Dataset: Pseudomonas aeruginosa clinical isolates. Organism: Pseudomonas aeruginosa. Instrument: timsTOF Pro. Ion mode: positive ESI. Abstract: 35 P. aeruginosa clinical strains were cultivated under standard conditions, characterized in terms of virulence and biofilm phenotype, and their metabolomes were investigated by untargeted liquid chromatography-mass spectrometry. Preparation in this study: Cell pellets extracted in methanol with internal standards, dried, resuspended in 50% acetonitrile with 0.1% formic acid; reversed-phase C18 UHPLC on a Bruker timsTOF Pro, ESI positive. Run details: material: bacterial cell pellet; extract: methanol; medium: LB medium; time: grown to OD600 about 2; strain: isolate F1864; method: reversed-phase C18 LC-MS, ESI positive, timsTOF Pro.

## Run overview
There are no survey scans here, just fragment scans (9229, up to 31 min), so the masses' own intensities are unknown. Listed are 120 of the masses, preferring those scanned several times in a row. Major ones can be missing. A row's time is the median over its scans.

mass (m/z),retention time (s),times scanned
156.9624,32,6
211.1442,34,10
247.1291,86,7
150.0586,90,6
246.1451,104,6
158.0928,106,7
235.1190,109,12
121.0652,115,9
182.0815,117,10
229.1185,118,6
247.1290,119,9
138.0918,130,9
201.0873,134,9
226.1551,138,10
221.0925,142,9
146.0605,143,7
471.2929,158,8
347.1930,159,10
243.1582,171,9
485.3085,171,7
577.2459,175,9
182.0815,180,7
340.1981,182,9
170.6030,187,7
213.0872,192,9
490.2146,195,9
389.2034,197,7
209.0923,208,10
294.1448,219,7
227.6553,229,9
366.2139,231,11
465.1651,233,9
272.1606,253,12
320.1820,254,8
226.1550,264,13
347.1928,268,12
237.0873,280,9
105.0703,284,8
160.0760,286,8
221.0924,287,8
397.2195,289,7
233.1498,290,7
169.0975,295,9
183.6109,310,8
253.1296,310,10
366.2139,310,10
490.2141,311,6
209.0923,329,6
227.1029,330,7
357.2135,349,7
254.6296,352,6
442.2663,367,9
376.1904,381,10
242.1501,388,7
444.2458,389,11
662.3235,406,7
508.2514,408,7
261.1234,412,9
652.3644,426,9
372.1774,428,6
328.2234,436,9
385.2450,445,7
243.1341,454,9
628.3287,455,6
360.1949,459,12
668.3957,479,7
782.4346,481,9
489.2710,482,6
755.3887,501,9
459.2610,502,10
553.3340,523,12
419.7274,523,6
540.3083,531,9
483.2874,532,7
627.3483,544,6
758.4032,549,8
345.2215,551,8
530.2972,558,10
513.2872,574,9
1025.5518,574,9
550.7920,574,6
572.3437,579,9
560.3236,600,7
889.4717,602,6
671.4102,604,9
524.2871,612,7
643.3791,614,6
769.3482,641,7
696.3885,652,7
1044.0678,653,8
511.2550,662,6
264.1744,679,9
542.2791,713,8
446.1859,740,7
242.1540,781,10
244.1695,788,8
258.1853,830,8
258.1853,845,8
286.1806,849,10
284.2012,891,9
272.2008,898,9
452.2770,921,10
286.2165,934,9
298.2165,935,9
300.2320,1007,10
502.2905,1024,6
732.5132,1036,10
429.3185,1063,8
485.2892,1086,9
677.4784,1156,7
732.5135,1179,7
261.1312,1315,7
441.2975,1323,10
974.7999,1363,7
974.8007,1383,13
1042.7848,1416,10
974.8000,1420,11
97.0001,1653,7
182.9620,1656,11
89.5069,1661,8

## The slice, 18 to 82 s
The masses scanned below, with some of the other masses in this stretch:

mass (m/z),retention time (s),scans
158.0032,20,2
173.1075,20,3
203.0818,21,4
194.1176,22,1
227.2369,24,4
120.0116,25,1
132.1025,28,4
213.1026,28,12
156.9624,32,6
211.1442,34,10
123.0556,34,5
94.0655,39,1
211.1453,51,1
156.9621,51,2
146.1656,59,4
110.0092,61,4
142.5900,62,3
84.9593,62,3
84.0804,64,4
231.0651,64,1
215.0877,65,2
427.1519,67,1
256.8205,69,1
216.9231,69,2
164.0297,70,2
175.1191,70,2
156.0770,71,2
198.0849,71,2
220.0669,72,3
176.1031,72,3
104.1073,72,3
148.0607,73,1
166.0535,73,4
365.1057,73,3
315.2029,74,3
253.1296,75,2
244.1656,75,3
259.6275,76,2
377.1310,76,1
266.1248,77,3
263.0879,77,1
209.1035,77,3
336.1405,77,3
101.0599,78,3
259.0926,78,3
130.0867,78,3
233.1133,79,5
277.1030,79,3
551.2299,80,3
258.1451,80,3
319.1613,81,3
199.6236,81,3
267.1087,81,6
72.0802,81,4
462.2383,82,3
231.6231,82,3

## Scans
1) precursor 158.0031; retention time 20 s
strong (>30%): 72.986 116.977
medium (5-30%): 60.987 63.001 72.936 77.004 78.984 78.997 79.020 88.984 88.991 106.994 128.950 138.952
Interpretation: Likely inorganic or metal-containing ion. Confidence 0.80.

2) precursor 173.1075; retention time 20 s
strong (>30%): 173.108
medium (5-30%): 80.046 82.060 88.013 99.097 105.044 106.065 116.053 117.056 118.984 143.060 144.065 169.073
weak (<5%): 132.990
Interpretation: Best ion formula, uncertain: C11H13N2+.

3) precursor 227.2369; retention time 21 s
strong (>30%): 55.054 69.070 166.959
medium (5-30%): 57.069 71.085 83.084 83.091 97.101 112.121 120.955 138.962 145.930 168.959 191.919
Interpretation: Likely formula C15H30O ([M+H]+, ion C15H31O+). Confidence 0.81.
Assigned peaks:
55.054 C4H7+
57.069 C4H9+
69.070 C5H9+
71.085 C5H11+
97.101 C7H13+

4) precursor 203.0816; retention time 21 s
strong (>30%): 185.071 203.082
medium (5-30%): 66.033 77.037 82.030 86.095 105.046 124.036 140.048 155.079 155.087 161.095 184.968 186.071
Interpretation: Tentatively Vasicinone, O=c1c2ccccc2nc2n1CCC2O (C11H10N2O2, [M+H]+). Confidence 0.61.
Assigned peaks:
66.033 C4H4N+
82.030 C4H4NO+
105.046 C6H5N2+
185.071 C11H9N2O+
203.082 precursor
Ranked candidates for C11H10N2O2 [M+H]+:
Vasicinone, O=c1c2ccccc2nc2n1CCC2O (61%)
none of these (39%)

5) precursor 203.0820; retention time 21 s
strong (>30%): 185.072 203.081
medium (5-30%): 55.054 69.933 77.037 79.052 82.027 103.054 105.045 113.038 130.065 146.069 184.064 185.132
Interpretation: Tentatively Vasicinone, O=c1c2ccccc2nc2n1CCC2O (C11H10N2O2, [M+H]+). Confidence 0.61.
Assigned peaks:
55.054 C4H7+
103.054 C8H7+
105.045 C6H5N2+
113.038 C9H5+
130.065 C9H8N+
184.064 C11H8N2O+•
185.072 C11H9N2O+
203.081 precursor
Ranked candidates for C11H10N2O2 [M+H]+:
Vasicinone, O=c1c2ccccc2nc2n1CCC2O (61%)
none of these (39%)

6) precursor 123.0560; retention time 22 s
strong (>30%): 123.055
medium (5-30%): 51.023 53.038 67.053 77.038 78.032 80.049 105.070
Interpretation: Likely Nicotinamide, NC(=O)c1cccnc1 or a close isomer (C6H6N2O, [M+H]+). Confidence 0.74. Class: Pyridines and derivatives.
Assigned peaks:
51.023 C4H3+
53.038 C4H5+
80.049 C5H6N+
123.055 precursor
Ranked candidates for C6H6N2O [M+H]+:
Nicotinamide, NC(=O)c1cccnc1 (43%)
none of these (57%)

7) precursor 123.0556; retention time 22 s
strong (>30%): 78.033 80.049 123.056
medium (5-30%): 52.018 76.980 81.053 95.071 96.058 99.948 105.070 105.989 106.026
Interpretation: Tentatively Nicotinamide, NC(=O)c1cccnc1 (C6H6N2O, [M+H]+). Confidence 0.61.
Assigned peaks:
52.018 C3H2N+
78.033 C5H4N+
80.049 C5H6N+
123.056 precursor
Ranked candidates for C6H6N2O [M+H]+:
Nicotinamide, NC(=O)c1cccnc1 (61%)
Picolinamide, NC(=O)c1ccccn1 (7%)
Isonicotinamide, NC(=O)c1ccncc1 (6%)
none of these (26%)

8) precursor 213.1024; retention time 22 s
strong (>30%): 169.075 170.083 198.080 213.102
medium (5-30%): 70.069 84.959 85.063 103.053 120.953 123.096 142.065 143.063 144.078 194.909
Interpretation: Composition C13H13N2O+; not identified further. This scan alone may not settle the call.

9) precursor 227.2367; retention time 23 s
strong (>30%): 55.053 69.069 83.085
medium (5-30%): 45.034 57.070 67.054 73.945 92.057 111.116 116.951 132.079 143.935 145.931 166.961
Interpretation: Likely formula C15H30O ([M+H]+, ion C15H31O+). Confidence 0.80.
Assigned peaks:
45.034 C2H5O+
55.053 C4H7+
57.070 C4H9+
67.054 C5H7+
69.069 C5H9+
83.085 C6H11+

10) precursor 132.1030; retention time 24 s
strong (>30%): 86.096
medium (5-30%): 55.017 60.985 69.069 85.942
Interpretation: Likely formula C6H13NO2 ([M+H]+, ion C6H14NO2+). Confidence 0.89.
Assigned peaks:
55.017 C3H3O+
69.069 C5H9+
86.096 C5H12N+
Ranked candidates for C6H13NO2 [M+H]+:
Isoleucine, CCC(C)C(N)C(=O)O (7%)
Leucine, CC(C)CC(N)C(=O)O (6%)
2-hydroxy-3-methylpentanamide, CCC(C)C(O)C(N)=O (5%)
none of these (82%)

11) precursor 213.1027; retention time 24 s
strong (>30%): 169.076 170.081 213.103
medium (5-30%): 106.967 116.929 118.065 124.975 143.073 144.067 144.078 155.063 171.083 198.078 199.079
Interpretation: Composition C13H13N2O+; not identified further. This scan alone may not settle the call.

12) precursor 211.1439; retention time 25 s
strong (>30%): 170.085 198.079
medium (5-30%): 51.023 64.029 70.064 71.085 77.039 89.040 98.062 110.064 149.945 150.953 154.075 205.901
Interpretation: Likely formula C11H18N2O2 ([M+H]+, ion C11H19N2O2+). Some main peaks are unassigned, so the spectrum may be mixed.

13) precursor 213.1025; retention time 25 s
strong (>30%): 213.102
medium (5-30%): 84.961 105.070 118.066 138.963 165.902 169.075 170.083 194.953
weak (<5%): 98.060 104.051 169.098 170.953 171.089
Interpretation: [M+H]+ of C13H12N2O; a weak lead is Harmine, COc1ccc2c(c1)[nH]c1c(C)nccc12 or something close to it.

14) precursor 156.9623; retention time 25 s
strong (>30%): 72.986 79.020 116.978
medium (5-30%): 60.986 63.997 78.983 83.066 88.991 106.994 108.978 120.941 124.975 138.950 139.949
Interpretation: Mass differences fit 2 H2O to 120.941. Formula: undetermined. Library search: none.

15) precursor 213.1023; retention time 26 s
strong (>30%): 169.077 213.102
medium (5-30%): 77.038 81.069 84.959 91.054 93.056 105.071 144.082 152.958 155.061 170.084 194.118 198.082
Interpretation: [M+H]+ of C13H12N2O; a weak lead is Harmine, COc1ccc2c(c1)[nH]c1c(C)nccc12 or something close to it. Confidence 0.63.
Assigned peaks:
77.038 C6H5+
81.069 C6H9+
91.054 C7H7+
105.071 C8H9+
144.082 C10H10N+
155.061 C10H7N2+
169.077 C11H9N2+
170.084 C11H10N2+•
213.102 precursor
Ranked candidates for C13H12N2O [M+H]+:
Harmine, COc1ccc2c(c1)[nH]c1c(C)nccc12 (43%)
6-Methoxyharman, COc1ccc2[nH]c3c(C)nccc3c2c1 (11%)
7-methoxy-1-methyl-2H-pyrido[3,4-b]indole, COc1ccc2c3cc[nH]c(C)c-3nc2c1 (7%)
none of these (39%)

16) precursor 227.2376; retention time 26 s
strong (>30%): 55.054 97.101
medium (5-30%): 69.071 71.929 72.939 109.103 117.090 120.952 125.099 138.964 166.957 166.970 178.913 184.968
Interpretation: Likely formula C15H30O ([M+H]+, ion C15H31O+). Confidence 0.71.
Assigned peaks:
55.054 C4H7+
69.071 C5H9+
97.101 C7H13+
Ranked candidates for C15H30O [M+H]+:
2-ethyl-8-hexyloxocane, CCCCCCC1CCCCCC(CC)O1 (6%)
pentadec-3-en-2-ol, CCCCCCCCCCCC=CC(C)O (4%)
none of these (90%)

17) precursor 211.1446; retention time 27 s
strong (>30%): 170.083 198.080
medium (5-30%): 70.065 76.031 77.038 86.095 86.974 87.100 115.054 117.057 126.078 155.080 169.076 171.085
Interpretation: Best ion formula, uncertain: C11H19N2O2+. Some main peaks are unassigned, so the spectrum may be mixed.

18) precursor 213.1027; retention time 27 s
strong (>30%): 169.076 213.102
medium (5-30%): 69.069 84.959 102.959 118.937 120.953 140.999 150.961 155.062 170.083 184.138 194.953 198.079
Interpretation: Likely formula C13H12N2O ([M+H]+, ion C13H13N2O+).

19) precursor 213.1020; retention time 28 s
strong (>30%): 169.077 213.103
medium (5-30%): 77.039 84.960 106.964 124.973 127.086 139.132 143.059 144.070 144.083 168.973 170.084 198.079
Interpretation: Likely formula C13H12N2O ([M+H]+, ion C13H13N2O+).

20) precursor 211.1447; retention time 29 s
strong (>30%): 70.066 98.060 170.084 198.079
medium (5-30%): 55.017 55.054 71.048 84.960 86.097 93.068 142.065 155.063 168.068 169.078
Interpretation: Best ion formula, uncertain: C11H19N2O2+. Some main peaks are unassigned, so the spectrum may be mixed.

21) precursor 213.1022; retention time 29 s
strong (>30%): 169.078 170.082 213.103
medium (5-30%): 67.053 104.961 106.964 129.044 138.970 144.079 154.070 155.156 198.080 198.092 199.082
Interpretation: Composition C13H13N2O+; not identified further.

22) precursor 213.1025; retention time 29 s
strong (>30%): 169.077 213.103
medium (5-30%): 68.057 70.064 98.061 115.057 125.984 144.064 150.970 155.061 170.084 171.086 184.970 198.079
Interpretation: Likely formula C13H12N2O ([M+H]+, ion C13H13N2O+). This scan alone may not settle the call. Confidence 0.88.
Assigned peaks:
98.061 C5H8NO+
155.061 C10H7N2+
169.077 C11H9N2+
170.084 C11H10N2+•
198.079 C12H10N2O+•
213.103 precursor
Ranked candidates for C13H12N2O [M+H]+:
Harmine, COc1ccc2c(c1)[nH]c1c(C)nccc12 (35%)
6-Methoxyharman, COc1ccc2[nH]c3c(C)nccc3c2c1 (11%)
7-methoxy-1-methyl-2H-pyrido[3,4-b]indole, COc1ccc2c3cc[nH]c(C)c-3nc2c1 (4%)
none of these (50%)

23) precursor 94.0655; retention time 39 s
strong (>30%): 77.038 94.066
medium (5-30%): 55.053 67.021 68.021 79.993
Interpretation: Composition C6H8N+; not identified further. Confidence 0.95. Class: Benzene and substituted derivatives.
Assigned peaks:
55.053 C4H7+
77.038 C6H5+
94.066 precursor

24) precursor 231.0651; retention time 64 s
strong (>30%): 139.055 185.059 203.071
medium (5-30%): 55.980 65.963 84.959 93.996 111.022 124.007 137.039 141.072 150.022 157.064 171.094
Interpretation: Composition C13H11O4+; not identified further. Confidence 0.97.
Assigned peaks:
139.055 C11H7+
157.064 C11H9O+
185.059 C12H9O2+
203.071 C12H11O3+

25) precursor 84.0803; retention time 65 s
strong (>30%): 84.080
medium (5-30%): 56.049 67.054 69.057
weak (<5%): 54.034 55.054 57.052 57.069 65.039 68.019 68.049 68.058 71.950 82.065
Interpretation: Composition C5H10N+; not identified further. Possibly formed in the source. Confidence 0.99.
Assigned peaks:
54.034 C3H4N+
56.049 C3H6N+
67.054 C5H7+
68.049 C4H6N+
84.080 precursor

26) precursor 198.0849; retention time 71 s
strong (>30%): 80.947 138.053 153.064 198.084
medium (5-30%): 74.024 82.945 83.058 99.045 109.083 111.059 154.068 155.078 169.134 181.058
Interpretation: Best structure, with high confidence: Citrulline, NC(=O)NCCCC(N)C(=O)O (C6H13N3O3, [M+Na]+).

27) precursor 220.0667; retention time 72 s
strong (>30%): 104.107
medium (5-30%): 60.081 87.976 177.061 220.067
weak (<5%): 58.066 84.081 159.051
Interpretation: Elutes with scan 26, and the two masses fit one molecule, C6H13N3O3, as [M+Na]+ there and [M+2Na-H]+ here. Going by this scan only: Mass differences fit HNCO to 177.061. Formula: undetermined. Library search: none.

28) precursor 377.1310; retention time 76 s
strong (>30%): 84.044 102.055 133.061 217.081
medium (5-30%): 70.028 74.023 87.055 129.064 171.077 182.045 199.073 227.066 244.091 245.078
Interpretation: Likely formula C13H20N4O9 ([M+H]+, ion C13H21N4O9+). Confidence 0.95.
Assigned peaks:
70.028 C3H4NO+
74.023 C2H4NO2+
84.044 C4H6NO+
87.055 C3H7N2O+
102.055 C4H8NO2+
133.061 C4H9N2O3+
171.077 C7H11N2O3+
182.045 C8H8NO4+
227.066 C9H11N2O5+
245.078 C9H13N2O6+
Ranked candidates for C13H20N4O9 [M+H]+:
Asp-Glu-Asn, NC(=O)CC(NC(=O)C(CCC(=O)O)NC(=O)C(N)CC(=O)O)C(=O)O (46%)
Glu-Asp-Asn, NC(=O)CC(NC(=O)C(CC(=O)O)NC(=O)C(N)CCC(=O)O)C(=O)O (3%)
none of these (51%)

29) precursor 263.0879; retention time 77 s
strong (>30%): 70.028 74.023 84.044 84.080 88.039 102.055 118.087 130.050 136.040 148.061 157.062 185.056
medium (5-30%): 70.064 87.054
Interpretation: C9H14N2O7, [M+H]+: Asp-Glu or an isomer (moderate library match). NC(CC(=O)O)C(O)=NC(CCC(=O)O)C(=O)O. Class: Organic acids and derivatives > Carboxylic acids and derivatives.
Assigned peaks:
70.028 C3H4NO+
84.044 C4H6NO+
88.039 C3H6NO2+
102.055 C4H8NO2+
130.050 C5H8NO3+
136.040 C7H6NO2+
148.061 C5H10NO4+
157.062 C6H9N2O3+
185.056 C7H9N2O4+

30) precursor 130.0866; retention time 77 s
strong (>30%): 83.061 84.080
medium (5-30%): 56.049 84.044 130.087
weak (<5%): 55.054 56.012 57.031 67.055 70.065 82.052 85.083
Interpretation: Composition C6H12NO2+; not identified further. Confidence 1.00. Class: Carboxylic acids and derivatives. Possibly formed in the source.
Assigned peaks:
56.012 C2H2NO+
56.049 C3H6N+
67.055 C5H7+
84.044 C4H6NO+
84.080 C5H10N+
130.087 precursor

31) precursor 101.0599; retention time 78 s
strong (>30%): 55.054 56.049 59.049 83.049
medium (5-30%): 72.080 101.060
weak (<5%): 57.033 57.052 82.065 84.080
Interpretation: Likely formula C5H8O2 ([M+H]+, ion C5H9O2+). Confidence 0.98.
Assigned peaks:
55.054 C4H7+
57.033 C3H5O+
59.049 C3H7O+
83.049 C5H7O+
101.060 precursor
Ranked candidates for C5H8O2 [M+H]+:
5-valerolactone, O=C1CCCCO1 (49%)
4-pentenoic acid, C=CCCC(=O)O (5%)
Gamma-Valerolactone, CC1CCC(=O)O1 (5%)
Glutaraldehyde, O=CCCCC=O (3%)
none of these (38%)

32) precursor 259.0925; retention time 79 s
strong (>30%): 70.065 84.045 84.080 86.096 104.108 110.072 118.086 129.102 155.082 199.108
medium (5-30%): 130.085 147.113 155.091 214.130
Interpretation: Best ion formula, uncertain: C10H15N2O6+. Confidence 0.77.
Assigned peaks:
70.065 C4H8N+
84.045 C4H6NO+
84.080 C5H10N+
86.096 C5H12N+
118.086 C5H12NO2+
129.102 C6H13N2O+
155.082 C7H11N2O2+

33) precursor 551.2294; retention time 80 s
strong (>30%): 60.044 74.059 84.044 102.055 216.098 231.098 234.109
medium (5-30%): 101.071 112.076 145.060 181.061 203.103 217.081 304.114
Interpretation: Likely formula C20H34N6O12 ([M+H]+, ion C20H35N6O12+). Confidence 0.98.
Assigned peaks:
60.044 C2H6NO+
74.059 C3H8NO+
84.044 C4H6NO+
101.071 C4H9N2O+
102.055 C4H8NO2+
112.076 C6H10NO+
145.060 C5H9N2O3+
181.061 C8H9N2O3+
203.103 C8H15N2O4+
216.098 C8H14N3O4+
217.081 C6H11N5O4+•
234.109 C8H16N3O5+
304.114 C11H18N3O7+
Ranked candidates for C20H34N6O12 [M+H]+:
CC(O)C(N)C(=O)NC(CCC(=O)O)C(=O)NC(CO)C(=O)NC(CCC(N)=O)C(=O)NC(CO)C(=O)O (in silico) (11%)
none of these (89%)

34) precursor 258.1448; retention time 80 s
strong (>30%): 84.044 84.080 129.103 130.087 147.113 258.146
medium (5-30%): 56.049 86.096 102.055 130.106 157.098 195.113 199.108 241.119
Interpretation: Composition C11H20N3O4+; not identified further. Confidence 1.00.
Assigned peaks:
56.049 C3H6N+
84.044 C4H6NO+
84.080 C5H10N+
86.096 C5H12N+
102.055 C4H8NO2+
129.103 C6H13N2O+
130.087 C6H12NO2+
147.113 C6H15N2O2+
157.098 C7H13N2O2+
195.113 C10H15N2O2+
199.108 C9H15N2O3+
241.119 C11H17N2O4+
258.146 precursor

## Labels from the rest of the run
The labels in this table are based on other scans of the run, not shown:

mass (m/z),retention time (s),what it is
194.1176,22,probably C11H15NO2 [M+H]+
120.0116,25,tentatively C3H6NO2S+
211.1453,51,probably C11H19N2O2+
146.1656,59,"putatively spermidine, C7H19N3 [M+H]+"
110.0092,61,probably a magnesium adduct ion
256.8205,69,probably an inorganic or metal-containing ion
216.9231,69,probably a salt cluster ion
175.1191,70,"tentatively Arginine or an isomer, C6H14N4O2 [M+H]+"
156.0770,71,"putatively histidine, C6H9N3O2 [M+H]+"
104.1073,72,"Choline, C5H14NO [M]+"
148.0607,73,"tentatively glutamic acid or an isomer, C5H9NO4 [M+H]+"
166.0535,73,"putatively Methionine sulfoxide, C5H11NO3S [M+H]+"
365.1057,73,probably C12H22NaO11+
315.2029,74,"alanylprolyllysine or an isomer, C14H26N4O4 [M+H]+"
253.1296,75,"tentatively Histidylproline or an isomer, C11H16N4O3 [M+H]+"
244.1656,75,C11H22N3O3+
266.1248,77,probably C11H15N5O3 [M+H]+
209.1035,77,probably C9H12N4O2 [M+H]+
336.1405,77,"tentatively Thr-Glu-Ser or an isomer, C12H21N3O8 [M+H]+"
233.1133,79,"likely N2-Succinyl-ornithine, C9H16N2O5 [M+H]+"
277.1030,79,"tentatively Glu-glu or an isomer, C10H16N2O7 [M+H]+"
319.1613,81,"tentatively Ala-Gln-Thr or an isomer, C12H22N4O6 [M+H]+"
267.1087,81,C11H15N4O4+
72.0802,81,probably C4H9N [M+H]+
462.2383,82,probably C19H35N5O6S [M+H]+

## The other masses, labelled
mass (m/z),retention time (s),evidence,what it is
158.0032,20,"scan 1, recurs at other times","probably an inorganic or metal-containing ion (perhaps background, or a peak's tail)"
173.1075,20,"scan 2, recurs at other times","tentatively C11H13N2+ (perhaps background, or a peak's tail)"
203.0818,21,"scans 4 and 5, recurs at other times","tentatively Vasicinone, C11H10N2O2 [M+H]+ (perhaps background, or a peak's tail)"
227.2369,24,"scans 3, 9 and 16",probably C15H30O [M+H]+
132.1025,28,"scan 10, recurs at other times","probably C6H13NO2 [M+H]+ (perhaps background, or a peak's tail)"
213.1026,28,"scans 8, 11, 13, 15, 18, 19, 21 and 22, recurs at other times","tentatively Harmine or an isomer, C13H12N2O [M+H]+ (perhaps background, or a peak's tail)"
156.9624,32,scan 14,no label
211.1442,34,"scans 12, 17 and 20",probably C11H18N2O2 [M+H]+ (the spectrum may be mixed)
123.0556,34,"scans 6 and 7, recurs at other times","likely Nicotinamide or an isomer, C6H6N2O [M+H]+ (perhaps background, or a peak's tail)"
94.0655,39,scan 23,C6H8N+
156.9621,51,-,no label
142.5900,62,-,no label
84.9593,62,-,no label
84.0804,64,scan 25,C5H10N+
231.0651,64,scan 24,C13H11O4+
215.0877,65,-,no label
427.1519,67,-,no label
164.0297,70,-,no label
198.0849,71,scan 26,"likely Citrulline, C6H13N3O3 [M+Na]+"
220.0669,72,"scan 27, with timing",probably [M+2Na-H]+ of the molecule that gives 198.0849 (likely Citrulline)
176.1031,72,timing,probably [M+H]+ of the molecule that gives 198.0849 (likely Citrulline)
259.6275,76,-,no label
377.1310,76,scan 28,probably C13H20N4O9 [M+H]+
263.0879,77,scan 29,"tentatively Asp-Glu or an isomer, C9H14N2O7 [M+H]+"
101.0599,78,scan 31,probably C5H8O2 [M+H]+
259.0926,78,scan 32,tentatively C10H15N2O6+
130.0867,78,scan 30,C6H12NO2+
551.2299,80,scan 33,probably C20H34N6O12 [M+H]+
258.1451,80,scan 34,C11H20N3O4+
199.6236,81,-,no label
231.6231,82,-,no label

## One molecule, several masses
- At 71 s, 3 masses probably come from one molecule, likely Citrulline (C6H13N3O3): 198.0849 [M+Na]+, 176.1031 [M+H]+ and 220.0669 [M+2Na-H]+.